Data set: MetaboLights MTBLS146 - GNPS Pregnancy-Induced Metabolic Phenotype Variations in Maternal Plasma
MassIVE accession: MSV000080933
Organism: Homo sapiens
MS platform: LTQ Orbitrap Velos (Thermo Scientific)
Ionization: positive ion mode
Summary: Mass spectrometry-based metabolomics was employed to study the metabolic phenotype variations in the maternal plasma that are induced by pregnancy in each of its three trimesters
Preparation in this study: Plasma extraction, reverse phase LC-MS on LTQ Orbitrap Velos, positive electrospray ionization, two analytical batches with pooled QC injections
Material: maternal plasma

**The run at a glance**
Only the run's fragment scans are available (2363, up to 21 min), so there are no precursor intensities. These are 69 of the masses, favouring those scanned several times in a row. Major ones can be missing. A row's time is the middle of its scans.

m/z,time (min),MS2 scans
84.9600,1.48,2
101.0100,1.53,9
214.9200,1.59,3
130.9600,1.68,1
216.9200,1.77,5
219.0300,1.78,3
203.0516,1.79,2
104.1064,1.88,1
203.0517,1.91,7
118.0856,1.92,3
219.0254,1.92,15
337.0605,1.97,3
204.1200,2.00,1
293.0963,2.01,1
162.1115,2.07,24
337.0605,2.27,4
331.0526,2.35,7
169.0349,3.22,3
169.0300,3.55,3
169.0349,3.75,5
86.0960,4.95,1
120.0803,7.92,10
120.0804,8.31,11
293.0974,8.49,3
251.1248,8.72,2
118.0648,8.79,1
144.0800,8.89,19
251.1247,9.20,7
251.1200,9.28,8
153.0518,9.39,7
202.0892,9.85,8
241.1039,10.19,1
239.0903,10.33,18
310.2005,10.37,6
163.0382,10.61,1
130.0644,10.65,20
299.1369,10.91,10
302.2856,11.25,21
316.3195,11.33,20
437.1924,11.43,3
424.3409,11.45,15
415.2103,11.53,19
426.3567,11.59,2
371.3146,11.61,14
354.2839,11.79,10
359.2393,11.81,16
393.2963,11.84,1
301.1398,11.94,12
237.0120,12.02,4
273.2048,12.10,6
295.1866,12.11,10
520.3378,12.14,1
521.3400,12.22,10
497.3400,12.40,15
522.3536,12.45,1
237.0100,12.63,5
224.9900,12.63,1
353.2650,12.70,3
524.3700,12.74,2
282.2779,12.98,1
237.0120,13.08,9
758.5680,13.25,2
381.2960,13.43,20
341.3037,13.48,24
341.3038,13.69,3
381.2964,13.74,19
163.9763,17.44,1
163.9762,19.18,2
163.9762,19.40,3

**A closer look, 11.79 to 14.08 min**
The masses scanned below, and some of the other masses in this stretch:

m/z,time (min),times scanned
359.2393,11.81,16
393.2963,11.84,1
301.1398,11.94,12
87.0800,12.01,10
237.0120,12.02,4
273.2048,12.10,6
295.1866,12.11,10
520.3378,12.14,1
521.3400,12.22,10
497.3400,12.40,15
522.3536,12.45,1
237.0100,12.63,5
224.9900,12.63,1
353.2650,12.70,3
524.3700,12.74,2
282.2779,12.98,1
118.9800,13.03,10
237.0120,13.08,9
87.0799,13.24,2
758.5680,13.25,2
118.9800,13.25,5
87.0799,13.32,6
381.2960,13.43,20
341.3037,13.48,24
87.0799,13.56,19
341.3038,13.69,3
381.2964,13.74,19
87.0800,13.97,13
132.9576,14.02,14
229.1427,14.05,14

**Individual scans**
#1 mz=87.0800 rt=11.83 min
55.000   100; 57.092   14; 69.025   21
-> Ion formula probably C5H11O+. A better scan would help confirm this. Some main peaks are unassigned, so the spectrum may be mixed.

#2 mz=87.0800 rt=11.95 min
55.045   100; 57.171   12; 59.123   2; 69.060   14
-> Ion formula probably C5H11O+. A better scan would help confirm this. Some main peaks are unassigned, so the spectrum may be mixed.

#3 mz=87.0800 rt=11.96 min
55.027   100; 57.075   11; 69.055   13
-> Ion formula probably C5H11O+. A better scan would help confirm this. Some main peaks are unassigned, so the spectrum may be mixed.

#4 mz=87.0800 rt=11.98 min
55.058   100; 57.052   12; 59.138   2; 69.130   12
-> Ion formula C5H11O+; adduct and structure open. A better scan would help confirm this. Some main peaks are unassigned, so the spectrum may be mixed.

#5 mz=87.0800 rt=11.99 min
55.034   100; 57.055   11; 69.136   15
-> Ion formula C5H11O+; adduct and structure open. A better scan would help confirm this. Some main peaks are unassigned, so the spectrum may be mixed.

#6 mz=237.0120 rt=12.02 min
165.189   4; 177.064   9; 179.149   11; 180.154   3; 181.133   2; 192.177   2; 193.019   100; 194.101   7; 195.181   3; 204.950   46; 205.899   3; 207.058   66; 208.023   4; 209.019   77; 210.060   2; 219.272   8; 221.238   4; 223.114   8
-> Reads as inorganic or metal-containing ion. A better scan would help confirm this.

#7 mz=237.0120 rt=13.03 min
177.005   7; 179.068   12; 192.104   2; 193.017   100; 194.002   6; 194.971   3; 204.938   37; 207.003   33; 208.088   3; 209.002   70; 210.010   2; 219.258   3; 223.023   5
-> Reads as inorganic or metal-containing ion. A better scan would help confirm this.

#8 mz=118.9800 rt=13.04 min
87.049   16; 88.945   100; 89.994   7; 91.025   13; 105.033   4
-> Reads as inorganic or metal-containing ion. A better scan would help confirm this.

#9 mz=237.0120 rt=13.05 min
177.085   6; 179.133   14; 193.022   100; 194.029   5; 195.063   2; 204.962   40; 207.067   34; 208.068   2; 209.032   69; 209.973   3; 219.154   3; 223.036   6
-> Reads as inorganic or metal-containing ion. A better scan would help confirm this.

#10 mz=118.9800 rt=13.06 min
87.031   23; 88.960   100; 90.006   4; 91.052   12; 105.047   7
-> Reads as inorganic or metal-containing ion. A better scan would help confirm this.

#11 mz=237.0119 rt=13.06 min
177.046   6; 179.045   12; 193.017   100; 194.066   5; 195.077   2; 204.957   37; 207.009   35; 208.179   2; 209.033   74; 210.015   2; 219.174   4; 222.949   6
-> Reads as inorganic or metal-containing ion. A better scan would help confirm this.

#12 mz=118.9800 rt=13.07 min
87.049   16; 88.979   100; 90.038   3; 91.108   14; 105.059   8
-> Reads as inorganic or metal-containing ion. A better scan would help confirm this.

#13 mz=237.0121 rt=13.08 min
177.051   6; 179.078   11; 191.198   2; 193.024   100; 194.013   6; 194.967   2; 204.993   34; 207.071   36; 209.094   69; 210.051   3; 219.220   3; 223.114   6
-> Reads as inorganic or metal-containing ion. A better scan would help confirm this.

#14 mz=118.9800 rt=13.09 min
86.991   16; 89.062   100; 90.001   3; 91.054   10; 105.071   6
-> Reads as inorganic or metal-containing ion. A better scan would help confirm this.

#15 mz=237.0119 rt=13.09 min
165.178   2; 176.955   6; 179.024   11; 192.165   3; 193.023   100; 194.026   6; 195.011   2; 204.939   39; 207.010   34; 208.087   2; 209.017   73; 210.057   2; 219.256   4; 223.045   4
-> Reads as inorganic or metal-containing ion. A better scan would help confirm this.

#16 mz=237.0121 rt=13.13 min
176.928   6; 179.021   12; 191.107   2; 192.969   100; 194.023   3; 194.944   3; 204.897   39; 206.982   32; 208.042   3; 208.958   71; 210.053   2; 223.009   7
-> Reads as inorganic or metal-containing ion.

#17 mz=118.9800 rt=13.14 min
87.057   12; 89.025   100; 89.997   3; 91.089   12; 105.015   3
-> Reads as inorganic or metal-containing ion. A better scan would help confirm this.

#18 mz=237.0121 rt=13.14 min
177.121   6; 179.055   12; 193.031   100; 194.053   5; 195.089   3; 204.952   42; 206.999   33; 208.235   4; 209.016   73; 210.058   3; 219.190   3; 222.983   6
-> Reads as inorganic or metal-containing ion. A better scan would help confirm this.

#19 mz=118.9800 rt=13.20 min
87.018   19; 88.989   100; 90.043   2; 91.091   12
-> Reads as inorganic or metal-containing ion. A better scan would help confirm this.

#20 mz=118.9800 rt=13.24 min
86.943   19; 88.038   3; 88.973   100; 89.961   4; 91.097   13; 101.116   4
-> Reads as inorganic or metal-containing ion.

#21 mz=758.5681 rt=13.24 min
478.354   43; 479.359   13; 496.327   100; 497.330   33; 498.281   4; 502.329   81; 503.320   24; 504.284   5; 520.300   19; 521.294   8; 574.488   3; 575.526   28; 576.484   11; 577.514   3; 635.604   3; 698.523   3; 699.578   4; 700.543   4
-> Ion formula probably C42H81NO8P+.

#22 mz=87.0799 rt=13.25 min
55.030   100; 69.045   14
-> Ion formula probably C5H11O+. A better scan would help confirm this. Some main peaks are unassigned, so the spectrum may be mixed.

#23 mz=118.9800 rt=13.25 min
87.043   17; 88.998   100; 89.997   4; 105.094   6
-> Reads as inorganic or metal-containing ion. A better scan would help confirm this.

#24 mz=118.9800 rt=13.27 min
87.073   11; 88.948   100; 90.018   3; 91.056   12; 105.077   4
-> Reads as inorganic or metal-containing ion. A better scan would help confirm this.

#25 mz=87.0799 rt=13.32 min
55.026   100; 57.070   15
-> Ion formula C5H11O+; adduct and structure open. A better scan would help confirm this. Some main peaks are unassigned, so the spectrum may be mixed.

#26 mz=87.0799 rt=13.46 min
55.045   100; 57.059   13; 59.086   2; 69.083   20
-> Ion formula probably C5H11O+. A better scan would help confirm this. Some main peaks are unassigned, so the spectrum may be mixed.

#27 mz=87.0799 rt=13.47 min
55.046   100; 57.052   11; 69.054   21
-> Ion formula probably C5H11O+. A better scan would help confirm this. Some main peaks are unassigned, so the spectrum may be mixed.

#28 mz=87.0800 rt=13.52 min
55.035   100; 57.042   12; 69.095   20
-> Ion formula probably C5H11O+. A better scan would help confirm this. Some main peaks are unassigned, so the spectrum may be mixed.

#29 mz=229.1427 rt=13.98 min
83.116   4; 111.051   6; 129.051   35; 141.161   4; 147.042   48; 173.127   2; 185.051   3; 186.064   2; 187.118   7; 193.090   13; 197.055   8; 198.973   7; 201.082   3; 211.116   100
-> Ion formula probably C12H21O4+. A better scan would help confirm this. Some main peaks are unassigned, so the spectrum may be mixed.

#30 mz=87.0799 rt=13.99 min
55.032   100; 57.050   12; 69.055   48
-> Ion formula probably C5H11O+. A better scan would help confirm this. Some main peaks are unassigned, so the spectrum may be mixed.

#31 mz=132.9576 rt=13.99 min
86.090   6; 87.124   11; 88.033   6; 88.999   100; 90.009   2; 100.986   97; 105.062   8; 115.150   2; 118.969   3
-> Reads as inorganic or metal-containing ion. A better scan would help confirm this.

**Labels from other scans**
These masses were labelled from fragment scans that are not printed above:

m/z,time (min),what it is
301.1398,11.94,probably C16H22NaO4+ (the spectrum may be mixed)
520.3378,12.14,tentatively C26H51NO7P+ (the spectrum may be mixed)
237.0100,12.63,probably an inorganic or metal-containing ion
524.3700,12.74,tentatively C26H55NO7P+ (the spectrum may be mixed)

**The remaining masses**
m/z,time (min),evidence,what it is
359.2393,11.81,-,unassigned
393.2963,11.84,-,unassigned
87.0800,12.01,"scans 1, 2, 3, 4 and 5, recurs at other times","tentatively C5H11O+ (the spectrum may be mixed) (perhaps background, or a peak's tail)"
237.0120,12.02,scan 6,probably an inorganic or metal-containing ion
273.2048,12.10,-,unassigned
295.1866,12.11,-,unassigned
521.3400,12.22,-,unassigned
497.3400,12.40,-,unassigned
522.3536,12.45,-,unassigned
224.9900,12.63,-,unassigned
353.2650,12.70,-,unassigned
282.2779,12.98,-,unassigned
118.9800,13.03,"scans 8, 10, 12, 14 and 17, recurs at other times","probably an inorganic or metal-containing ion (perhaps background, or a peak's tail)"
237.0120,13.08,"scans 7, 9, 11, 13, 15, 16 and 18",probably an inorganic or metal-containing ion
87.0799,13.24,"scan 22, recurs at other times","tentatively C5H11O+ (the spectrum may be mixed) (perhaps background, or a peak's tail)"
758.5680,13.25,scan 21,tentatively C42H81NO8P+
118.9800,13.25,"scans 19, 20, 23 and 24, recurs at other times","probably an inorganic or metal-containing ion (perhaps background, or a peak's tail)"
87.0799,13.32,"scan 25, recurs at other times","probably C5H11O+ (the spectrum may be mixed) (perhaps background, or a peak's tail)"
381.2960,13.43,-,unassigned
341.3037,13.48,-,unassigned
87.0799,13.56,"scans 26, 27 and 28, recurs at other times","tentatively C5H11O+ (the spectrum may be mixed) (perhaps background, or a peak's tail)"
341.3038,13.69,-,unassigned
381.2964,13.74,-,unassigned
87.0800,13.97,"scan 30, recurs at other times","tentatively C5H11O+ (the spectrum may be mixed) (perhaps background, or a peak's tail)"
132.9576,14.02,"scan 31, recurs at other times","probably an inorganic or metal-containing ion (perhaps background, or a peak's tail)"
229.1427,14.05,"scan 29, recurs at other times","tentatively C12H21O4+ (the spectrum may be mixed) (perhaps background, or a peak's tail)"